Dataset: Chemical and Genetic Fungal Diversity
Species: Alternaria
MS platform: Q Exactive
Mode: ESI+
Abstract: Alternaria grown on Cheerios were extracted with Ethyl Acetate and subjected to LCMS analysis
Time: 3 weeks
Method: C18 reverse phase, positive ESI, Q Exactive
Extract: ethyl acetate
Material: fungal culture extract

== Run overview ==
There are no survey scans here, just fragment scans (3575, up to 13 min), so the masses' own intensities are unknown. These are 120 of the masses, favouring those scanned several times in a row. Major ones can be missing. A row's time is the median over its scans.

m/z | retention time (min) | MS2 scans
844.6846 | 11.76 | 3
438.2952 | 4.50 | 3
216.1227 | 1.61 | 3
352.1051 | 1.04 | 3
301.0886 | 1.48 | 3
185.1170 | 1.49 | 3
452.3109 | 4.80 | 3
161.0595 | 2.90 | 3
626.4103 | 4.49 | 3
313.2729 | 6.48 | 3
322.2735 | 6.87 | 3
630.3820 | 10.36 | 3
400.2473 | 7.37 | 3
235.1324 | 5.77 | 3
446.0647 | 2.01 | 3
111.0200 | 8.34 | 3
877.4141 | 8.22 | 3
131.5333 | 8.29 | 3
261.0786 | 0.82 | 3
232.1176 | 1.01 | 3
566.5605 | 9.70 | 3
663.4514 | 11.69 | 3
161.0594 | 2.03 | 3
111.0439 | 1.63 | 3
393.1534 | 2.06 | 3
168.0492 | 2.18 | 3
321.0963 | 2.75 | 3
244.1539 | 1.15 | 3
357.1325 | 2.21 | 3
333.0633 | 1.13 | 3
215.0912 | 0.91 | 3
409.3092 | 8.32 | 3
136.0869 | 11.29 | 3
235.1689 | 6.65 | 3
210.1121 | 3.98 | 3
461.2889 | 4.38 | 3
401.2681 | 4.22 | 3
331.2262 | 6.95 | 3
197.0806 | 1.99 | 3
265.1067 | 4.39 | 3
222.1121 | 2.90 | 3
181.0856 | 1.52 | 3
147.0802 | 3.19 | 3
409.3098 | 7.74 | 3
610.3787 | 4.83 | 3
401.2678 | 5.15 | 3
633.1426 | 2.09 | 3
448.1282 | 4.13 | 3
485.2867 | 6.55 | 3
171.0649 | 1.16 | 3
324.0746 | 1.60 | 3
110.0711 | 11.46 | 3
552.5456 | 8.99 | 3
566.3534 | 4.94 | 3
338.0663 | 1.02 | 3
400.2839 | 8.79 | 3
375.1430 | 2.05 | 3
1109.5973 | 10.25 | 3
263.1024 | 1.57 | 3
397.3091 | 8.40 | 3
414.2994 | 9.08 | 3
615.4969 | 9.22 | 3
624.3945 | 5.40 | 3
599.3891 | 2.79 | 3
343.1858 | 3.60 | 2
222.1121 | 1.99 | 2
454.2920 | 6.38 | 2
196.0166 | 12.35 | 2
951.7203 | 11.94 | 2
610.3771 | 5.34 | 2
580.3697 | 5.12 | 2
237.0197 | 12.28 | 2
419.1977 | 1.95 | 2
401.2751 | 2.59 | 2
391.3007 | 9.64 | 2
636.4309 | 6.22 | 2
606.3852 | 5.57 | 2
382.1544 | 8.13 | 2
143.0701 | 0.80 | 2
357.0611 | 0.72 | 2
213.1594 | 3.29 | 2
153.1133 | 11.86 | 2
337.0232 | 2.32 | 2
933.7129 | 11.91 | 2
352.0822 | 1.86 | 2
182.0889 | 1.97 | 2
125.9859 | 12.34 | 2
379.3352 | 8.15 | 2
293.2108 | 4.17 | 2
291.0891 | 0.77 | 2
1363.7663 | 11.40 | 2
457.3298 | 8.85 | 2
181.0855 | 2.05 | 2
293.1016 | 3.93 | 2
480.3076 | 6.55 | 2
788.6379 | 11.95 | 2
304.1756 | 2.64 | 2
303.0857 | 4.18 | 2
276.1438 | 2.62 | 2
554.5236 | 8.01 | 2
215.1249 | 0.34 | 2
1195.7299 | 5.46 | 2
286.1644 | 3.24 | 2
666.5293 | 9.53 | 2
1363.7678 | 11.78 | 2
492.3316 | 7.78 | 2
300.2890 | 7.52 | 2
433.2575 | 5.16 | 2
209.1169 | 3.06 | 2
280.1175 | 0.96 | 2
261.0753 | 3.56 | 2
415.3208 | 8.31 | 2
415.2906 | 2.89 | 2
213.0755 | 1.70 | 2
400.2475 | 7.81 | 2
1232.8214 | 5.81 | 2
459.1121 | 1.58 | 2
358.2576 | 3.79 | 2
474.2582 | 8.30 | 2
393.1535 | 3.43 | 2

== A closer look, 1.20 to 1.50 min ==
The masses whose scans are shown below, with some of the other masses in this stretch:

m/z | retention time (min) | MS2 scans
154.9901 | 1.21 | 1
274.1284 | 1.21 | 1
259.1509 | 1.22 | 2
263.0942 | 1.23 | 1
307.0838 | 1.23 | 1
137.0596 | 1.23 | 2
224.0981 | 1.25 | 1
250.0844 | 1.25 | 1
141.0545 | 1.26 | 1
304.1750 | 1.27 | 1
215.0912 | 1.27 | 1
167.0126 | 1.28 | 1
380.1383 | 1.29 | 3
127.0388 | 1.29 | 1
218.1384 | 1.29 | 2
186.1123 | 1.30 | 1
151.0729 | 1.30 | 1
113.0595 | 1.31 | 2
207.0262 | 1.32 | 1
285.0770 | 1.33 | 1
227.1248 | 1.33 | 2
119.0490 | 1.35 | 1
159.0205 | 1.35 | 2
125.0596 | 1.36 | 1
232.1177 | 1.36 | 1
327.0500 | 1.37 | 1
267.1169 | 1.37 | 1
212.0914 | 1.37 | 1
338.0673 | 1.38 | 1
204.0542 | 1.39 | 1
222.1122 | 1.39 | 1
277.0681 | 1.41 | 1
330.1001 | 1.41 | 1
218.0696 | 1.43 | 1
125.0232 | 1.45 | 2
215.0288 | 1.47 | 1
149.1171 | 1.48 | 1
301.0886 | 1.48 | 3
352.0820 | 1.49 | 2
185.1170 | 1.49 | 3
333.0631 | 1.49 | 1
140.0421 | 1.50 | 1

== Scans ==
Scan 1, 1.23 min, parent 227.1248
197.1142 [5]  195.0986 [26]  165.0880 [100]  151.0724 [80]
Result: Candidate ion formulas, none certain: C10H20NaO4+ 0.15. Neutral losses: CH4O to 195.0986.

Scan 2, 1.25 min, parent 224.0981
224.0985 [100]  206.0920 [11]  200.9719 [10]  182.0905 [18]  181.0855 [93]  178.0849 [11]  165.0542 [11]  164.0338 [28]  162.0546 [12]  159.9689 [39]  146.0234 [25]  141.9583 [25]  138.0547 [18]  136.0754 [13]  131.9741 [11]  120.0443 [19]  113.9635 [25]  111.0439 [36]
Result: Unassigned.

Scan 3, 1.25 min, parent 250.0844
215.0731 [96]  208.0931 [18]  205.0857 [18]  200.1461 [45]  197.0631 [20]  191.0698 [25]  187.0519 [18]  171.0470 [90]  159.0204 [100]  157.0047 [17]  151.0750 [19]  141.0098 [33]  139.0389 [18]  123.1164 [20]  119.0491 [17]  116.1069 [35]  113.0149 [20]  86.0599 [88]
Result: Neutral losses: C3H9NO2 to 159.0204. Fragments with one fitting formula: 116.1069 C6H14NO+, 86.0599 C4H8NO+.

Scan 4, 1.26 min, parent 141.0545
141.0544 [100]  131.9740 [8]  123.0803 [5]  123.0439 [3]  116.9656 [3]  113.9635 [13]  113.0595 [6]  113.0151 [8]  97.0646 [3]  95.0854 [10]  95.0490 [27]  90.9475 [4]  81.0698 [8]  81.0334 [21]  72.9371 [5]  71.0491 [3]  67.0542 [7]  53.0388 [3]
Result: Tentative composition C7H9O3+.
Peak assignments:
- 53.0388 = C4H5+ (C3H4O3 lost)
- 67.0542 = C5H7+ (C2H2O3 lost)
- 71.0491 = C4H7O+ (C3H2O2 lost)
- 81.0334 = C5H5O+ (C2H4O2 lost)
- 95.0490 = C6H7O+ (CH2O2 lost)
- 97.0646 = C6H9O+ (CO2 lost)
- 113.0595 = C6H9O2+ (CO lost)
- 123.0439 = C7H7O2+ (H2O lost)
- 141.0544 = C7H9O3+ precursor

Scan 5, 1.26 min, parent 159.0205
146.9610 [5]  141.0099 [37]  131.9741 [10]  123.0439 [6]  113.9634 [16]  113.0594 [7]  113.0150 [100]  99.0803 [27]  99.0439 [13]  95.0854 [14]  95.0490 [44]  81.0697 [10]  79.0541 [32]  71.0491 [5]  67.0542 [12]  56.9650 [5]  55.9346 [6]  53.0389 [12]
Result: C7H8ClO2+; most likely C7H7ClO2 as [M+H]+. No structure assigned.
Peak assignments:
- 53.0389 = C4H5+
- 67.0542 = C5H7+ (C2HClO2 lost)
- 71.0491 = C4H7O+ (C3HClO lost)
- 79.0541 = C6H7+ (CHClO2 lost)
- 95.0490 = C6H7O+ (CHClO lost)
- 99.0439 = C5H7O2+ (C2HCl lost)
- 113.0150 = C6H6Cl+ (CH2O2 lost)
- 123.0439 = C7H7O2+ (HCl lost)
- 141.0099 = C7H6ClO+ (H2O lost)
Ranked candidates for C7H7ClO2 [M+H]+:
- O=C(O)C=CC=CC=CCl (in silico) 13%
- not listed 87%

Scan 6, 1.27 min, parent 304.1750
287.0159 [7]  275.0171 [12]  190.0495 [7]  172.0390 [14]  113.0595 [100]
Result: Likely C=C(C)C(=O)OCCOCCOCCOC(=O)C(=C)C (C14H22O6, [M+NH4]+).
Peak assignments:
- 113.0595 = C6H9O2+ (*CCOC(=O)C(=C)C)
Ranked candidates for C14H22O6 [M+NH4]+:
- C=C(C)C(=O)OCCOCCOCCOC(=O)C(=C)C 71%
- not listed 29%

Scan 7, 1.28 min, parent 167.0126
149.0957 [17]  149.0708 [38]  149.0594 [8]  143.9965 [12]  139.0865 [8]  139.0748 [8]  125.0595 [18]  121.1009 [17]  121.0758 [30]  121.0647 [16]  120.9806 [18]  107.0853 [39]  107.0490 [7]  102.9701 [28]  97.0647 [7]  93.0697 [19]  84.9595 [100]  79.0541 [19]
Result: Likely inorganic or metal-containing ion. This scan alone may not settle the call.

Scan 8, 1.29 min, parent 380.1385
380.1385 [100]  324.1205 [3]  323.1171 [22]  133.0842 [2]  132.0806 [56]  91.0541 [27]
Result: Level 2: Benzomalvin B | C24H17N3O2 | [M+H]+ | CN1C(=O)c2ccccc2-n2c(nc3ccccc3c2=O)C1=Cc1ccccc1.
Peak assignments:
- 91.0541 = C7H7+ benzyl/tropylium
- 132.0806 = C9H10N+
- 323.1171 = C22H15N2O+ (C2H3NO lost)
- 380.1385 = C24H18N3O2+ precursor

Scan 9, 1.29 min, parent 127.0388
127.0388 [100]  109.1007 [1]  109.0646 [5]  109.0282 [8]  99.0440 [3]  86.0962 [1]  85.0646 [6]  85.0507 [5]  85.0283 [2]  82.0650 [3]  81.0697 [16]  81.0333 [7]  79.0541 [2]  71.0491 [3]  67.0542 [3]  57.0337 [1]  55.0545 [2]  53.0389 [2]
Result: Ion formula C6H7O3+; adduct and structure open.

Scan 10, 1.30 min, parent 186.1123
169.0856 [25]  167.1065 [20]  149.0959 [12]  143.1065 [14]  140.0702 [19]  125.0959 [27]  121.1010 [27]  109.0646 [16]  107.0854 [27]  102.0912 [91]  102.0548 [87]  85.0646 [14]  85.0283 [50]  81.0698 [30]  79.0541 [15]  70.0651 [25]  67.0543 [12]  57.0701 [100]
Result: C9H16NO3+; most likely C9H15NO3 as [M+H]+. No structure assigned.
Peak assignments:
- 57.0701 = C4H9+
- 67.0543 = C5H7+
- 70.0651 = C4H8N+
- 79.0541 = C6H7+
- 81.0698 = C6H9+
- 85.0283 = C4H5O2+
- 85.0646 = C5H9O+
- 102.0548 = C4H8NO2+ (C5H8O lost)
- 102.0912 = C5H12NO+ (C4H4O2 lost)
- 107.0854 = C8H11+ (CH5NO3 lost)
- 109.0646 = C7H9O+ (C2H7NO2 lost)
- 125.0959 = C8H13O+ (CH3NO2 lost)
- 140.0702 = C7H10NO2+ (C2H6O lost)
- 143.1065 = C8H15O2+ (HNCO lost)
- 169.0856 = C9H13O3+ (NH3 lost)
Ranked candidates for C9H15NO3 [M+H]+:
- CC(=O)CC(=O)NC(=O)CC(C)C (in silico) 7%
- 2-methyl-N-(3-oxobutanoyl)butanamide, CCC(C)C(=O)NC(=O)CC(C)=O 6%
- N-(3-oxobutanoyl)pentanamide, CCCCC(=O)NC(=O)CC(C)=O 4%
- not listed 83%

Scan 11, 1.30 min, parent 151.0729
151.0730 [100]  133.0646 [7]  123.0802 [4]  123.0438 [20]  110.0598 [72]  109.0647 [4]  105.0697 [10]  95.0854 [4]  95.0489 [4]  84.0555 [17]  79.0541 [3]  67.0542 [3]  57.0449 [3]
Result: Tentative composition C7H12NaO2+. Another ion of the same compound would help confirm this.

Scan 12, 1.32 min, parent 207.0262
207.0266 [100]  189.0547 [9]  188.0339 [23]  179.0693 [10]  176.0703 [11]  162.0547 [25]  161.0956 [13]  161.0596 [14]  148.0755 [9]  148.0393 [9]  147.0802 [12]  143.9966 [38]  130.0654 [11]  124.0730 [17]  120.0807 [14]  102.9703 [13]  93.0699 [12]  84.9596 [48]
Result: Not annotated.

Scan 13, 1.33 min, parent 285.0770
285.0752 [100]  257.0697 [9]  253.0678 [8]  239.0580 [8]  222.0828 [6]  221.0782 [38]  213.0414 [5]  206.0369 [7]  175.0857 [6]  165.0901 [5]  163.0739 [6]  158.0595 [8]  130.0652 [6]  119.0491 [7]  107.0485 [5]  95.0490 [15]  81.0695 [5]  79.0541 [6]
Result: Fragments with one fitting formula: 130.0652 C9H8N+, 107.0485 C7H7O+, 95.0490 C6H7O+, 81.0695 C6H9+, 79.0541 C6H7+.

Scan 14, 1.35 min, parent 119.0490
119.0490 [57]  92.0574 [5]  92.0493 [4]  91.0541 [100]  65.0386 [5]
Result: Ion formula C8H7O+; adduct and structure open.
Peak assignments:
- 65.0386 = C5H5+ (C3H2O lost)
- 91.0541 = C7H7+ (CO lost)
- 119.0490 = C8H7O+ precursor

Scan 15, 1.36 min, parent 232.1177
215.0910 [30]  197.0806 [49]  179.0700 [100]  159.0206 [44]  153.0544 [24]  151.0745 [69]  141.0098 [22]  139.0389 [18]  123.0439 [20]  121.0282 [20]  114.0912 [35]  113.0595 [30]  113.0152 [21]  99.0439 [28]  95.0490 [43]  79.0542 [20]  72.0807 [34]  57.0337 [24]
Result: Ion formula C10H18NO5+; adduct and structure open.
Peak assignments:
- 57.0337 = C3H5O+
- 79.0542 = C6H7+
- 95.0490 = C6H7O+
- 99.0439 = C5H7O2+
- 113.0595 = C6H9O2+
- 121.0282 = C7H5O2+
- 123.0439 = C7H7O2+
- 139.0389 = C7H7O3+
- 151.0745 = C9H11O2+
- 153.0544 = C8H9O3+
- 179.0700 = C10H11O3+ (2 H2O + NH3 lost)
- 197.0806 = C10H13O4+ (H2O + NH3 lost)
- 215.0910 = C10H15O5+ (NH3 lost)

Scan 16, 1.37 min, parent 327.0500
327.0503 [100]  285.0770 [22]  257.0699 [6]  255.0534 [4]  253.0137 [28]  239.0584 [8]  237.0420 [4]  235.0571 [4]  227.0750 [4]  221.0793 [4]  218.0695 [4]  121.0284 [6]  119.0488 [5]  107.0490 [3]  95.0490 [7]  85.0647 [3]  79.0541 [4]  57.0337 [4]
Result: Likely metal adduct ion.

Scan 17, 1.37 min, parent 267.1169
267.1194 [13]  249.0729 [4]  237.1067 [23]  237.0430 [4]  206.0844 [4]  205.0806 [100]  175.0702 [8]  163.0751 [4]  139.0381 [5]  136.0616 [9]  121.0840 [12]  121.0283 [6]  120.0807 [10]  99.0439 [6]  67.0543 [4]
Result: C8H16N6NaO3+; most likely C8H16N6O3 as [M+Na]+. No structure assigned. This scan alone may not settle the call.
Peak assignments:
- 136.0616 = C5H6N5+
- 205.0806 = C6H10N6NaO+ (C2H6O2 lost)
- 237.1067 = C7H14N6NaO2+ (CH2O lost)
- 267.1194 = C8H16N6NaO3+ precursor
Ranked candidates for C8H16N6O3 [M+Na]+:
- COCN(COC)c1nc(N)nc(NCO)n1 34%
- COCNc1nc(NCO)nc(NCOC)n1 7%
- COCNc1nc(N)nc(N(CO)COC)n1 4%
- not listed 55%

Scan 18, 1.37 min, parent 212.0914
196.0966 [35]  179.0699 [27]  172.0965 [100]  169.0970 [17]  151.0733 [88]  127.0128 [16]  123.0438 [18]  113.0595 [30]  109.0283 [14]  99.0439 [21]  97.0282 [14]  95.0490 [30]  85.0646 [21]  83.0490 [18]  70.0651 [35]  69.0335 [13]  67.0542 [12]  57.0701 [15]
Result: Ion formula C10H14NO4+; adduct and structure open.
Peak assignments:
- 57.0701 = C4H9+
- 67.0542 = C5H7+
- 69.0335 = C4H5O+
- 70.0651 = C4H8N+
- 83.0490 = C5H7O+
- 85.0646 = C5H9O+
- 95.0490 = C6H7O+
- 97.0282 = C5H5O2+
- 99.0439 = C5H7O2+
- 109.0283 = C6H5O2+
- 113.0595 = C6H9O2+ (C4H5NO2 lost)
- 123.0438 = C7H7O2+ (C3H7NO2 lost)

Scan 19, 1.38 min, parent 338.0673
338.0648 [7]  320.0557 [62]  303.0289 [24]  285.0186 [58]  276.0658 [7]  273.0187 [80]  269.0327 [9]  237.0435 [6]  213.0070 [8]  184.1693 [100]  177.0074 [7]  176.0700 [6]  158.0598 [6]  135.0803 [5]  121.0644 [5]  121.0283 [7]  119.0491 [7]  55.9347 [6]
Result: Likely metal adduct ion.

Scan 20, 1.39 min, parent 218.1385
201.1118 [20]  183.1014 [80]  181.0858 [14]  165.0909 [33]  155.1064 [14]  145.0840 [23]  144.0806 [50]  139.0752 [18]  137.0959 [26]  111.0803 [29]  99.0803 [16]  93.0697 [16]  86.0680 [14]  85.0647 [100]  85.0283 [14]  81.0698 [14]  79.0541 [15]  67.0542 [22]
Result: C10H20NO4+; most likely C10H16O4 as [M+NH4]+. No structure assigned.
Peak assignments:
- 67.0542 = C5H7+
- 79.0541 = C6H7+
- 81.0698 = C6H9+
- 85.0283 = C4H5O2+
- 85.0647 = C5H9O+
- 93.0697 = C7H9+
- 99.0803 = C6H11O+
- 111.0803 = C7H11O+
- 137.0959 = C9H13O+
- 139.0752 = C8H11O2+
- 155.1064 = C9H15O2+ (CH5NO2 lost)
- 165.0909 = C10H13O2+ (2 H2O + NH3 lost)
- 183.1014 = C10H15O3+ (H2O + NH3 lost)
- 201.1118 = C10H17O4+ (NH3 lost)

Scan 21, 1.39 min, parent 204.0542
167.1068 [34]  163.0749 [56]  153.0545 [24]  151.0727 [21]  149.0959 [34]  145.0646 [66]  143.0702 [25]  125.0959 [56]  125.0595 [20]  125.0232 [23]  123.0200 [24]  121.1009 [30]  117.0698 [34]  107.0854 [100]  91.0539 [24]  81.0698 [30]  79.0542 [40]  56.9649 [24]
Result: Fragments with one fitting formula: 143.0702 C7H11O3+, 125.0959 C8H13O+, 125.0595 C7H9O2+.

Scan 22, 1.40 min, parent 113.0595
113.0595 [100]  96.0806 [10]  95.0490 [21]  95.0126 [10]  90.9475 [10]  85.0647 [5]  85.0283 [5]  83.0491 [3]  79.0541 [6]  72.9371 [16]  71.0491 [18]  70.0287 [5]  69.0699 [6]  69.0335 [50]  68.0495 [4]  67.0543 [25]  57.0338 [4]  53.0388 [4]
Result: Ion formula C6H9O2+; adduct and structure open.
Peak assignments:
- 53.0388 = C4H5+ (C2H4O2 lost)
- 57.0338 = C3H5O+ (C3H4O lost)
- 67.0543 = C5H7+ (CH2O2 lost)
- 69.0335 = C4H5O+ (C2H4O lost)
- 69.0699 = C5H9+ (CO2 lost)
- 71.0491 = C4H7O+ (C2H2O lost)
- 83.0491 = C5H7O+ (CH2O lost)
- 85.0283 = C4H5O2+ (C2H4 lost)
- 85.0647 = C5H9O+ (CO lost)
- 95.0490 = C6H7O+ (H2O lost)
- 113.0595 = C6H9O2+ precursor
Ranked candidates for C6H10O3 [M+H-H2O]+:
- (Hydroxyethyl)methacrylate, C=C(C)C(=O)OCCO 14%
- not listed 86%

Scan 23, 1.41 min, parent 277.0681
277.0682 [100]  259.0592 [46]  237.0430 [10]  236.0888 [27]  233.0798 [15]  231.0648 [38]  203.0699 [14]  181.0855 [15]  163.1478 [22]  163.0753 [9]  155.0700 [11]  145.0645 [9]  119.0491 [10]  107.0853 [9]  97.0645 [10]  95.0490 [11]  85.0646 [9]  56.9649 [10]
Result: Tentative composition C12H14NaO6+. This scan alone may not settle the call.

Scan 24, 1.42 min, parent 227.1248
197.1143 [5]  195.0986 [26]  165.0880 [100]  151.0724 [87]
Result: Candidate ion formulas, none certain: C10H20NaO4+ 0.08. Neutral losses: CH4O to 195.0986.

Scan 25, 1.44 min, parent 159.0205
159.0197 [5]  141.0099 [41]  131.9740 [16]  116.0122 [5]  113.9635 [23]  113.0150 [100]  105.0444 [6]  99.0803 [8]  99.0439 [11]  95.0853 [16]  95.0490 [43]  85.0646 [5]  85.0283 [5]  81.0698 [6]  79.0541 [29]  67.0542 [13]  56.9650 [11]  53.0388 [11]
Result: C7H8ClO2+; most likely C7H7ClO2 as [M+H]+. No structure assigned.
Peak assignments:
- 53.0388 = C4H5+
- 67.0542 = C5H7+ (C2HClO2 lost)
- 79.0541 = C6H7+ (CHClO2 lost)
- 85.0283 = C4H5O2+ (C3H3Cl lost)
- 95.0490 = C6H7O+ (CHClO lost)
- 99.0439 = C5H7O2+ (C2HCl lost)
- 113.0150 = C6H6Cl+ (CH2O2 lost)
- 141.0099 = C7H6ClO+ (H2O lost)
- 159.0197 = C7H8ClO2+ precursor
Ranked candidates for C7H7ClO2 [M+H]+:
- O=C(O)C=CC=CC=CCl (in silico) 13%
- not listed 87%

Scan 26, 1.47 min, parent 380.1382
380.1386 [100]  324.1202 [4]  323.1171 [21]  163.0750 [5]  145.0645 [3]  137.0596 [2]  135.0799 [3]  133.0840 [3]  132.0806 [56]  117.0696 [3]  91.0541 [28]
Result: Level 3: C24H17N3O2 | [M+H]+ | Benzomalvin B or isomer | CN1C(=O)c2ccccc2-n2c(nc3ccccc3c2=O)C1=Cc1ccccc1.
Peak assignments:
- 91.0541 = C7H7+
- 132.0806 = C9H10N+
- 323.1171 = C22H15N2O+ (C2H3NO lost)
- 380.1386 = C24H18N3O2+ precursor

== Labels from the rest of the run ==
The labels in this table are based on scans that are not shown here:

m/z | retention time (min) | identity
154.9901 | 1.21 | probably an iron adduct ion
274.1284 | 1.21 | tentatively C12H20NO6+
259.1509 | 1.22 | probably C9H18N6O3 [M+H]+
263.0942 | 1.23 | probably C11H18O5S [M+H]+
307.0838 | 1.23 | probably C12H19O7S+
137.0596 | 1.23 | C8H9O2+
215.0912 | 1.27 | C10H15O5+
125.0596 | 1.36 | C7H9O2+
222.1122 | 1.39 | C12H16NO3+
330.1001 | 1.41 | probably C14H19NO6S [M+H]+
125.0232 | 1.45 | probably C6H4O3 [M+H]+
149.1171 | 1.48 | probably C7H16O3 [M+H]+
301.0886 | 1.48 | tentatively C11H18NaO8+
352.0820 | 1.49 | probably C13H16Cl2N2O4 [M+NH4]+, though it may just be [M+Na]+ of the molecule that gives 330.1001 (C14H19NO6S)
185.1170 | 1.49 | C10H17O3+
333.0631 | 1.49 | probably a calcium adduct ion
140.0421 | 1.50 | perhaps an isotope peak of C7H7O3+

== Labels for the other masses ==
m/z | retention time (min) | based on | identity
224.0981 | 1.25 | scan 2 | unknown
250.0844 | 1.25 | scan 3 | unknown
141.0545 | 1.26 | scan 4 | tentatively C7H9O3+
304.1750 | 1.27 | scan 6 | likely C=C(C)C(=O)OCCOCCOCCOC(=O)C(=C)C, C14H22O6 [M+NH4]+, usually a lab contaminant
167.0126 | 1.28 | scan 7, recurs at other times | probably an inorganic or metal-containing ion (perhaps background, or a peak's tail)
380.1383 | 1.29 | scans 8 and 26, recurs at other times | putatively Benzomalvin B, C24H17N3O2 [M+H]+ (perhaps background, or a peak's tail)
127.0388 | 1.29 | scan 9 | probably C6H7O3+
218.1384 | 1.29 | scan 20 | probably C10H16O4 [M+NH4]+
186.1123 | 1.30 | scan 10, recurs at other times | probably C9H15NO3 [M+H]+ (perhaps background, or a peak's tail)
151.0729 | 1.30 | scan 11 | tentatively C7H12NaO2+
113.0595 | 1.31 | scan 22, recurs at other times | C6H9O2+ (perhaps background, or a peak's tail)
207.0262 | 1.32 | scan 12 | unknown
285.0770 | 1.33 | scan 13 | unknown
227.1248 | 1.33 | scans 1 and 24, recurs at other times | unknown (perhaps background, or a peak's tail)
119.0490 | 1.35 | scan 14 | C8H7O+
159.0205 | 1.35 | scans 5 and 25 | probably C7H7ClO2 [M+H]+
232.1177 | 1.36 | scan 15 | C10H18NO5+
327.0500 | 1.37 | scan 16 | probably a metal adduct ion
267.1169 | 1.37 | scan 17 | probably C8H16N6O3 [M+Na]+
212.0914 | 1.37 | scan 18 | C10H14NO4+
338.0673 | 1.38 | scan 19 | probably a metal adduct ion
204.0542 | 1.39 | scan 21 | unknown
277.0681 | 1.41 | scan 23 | tentatively C12H14NaO6+
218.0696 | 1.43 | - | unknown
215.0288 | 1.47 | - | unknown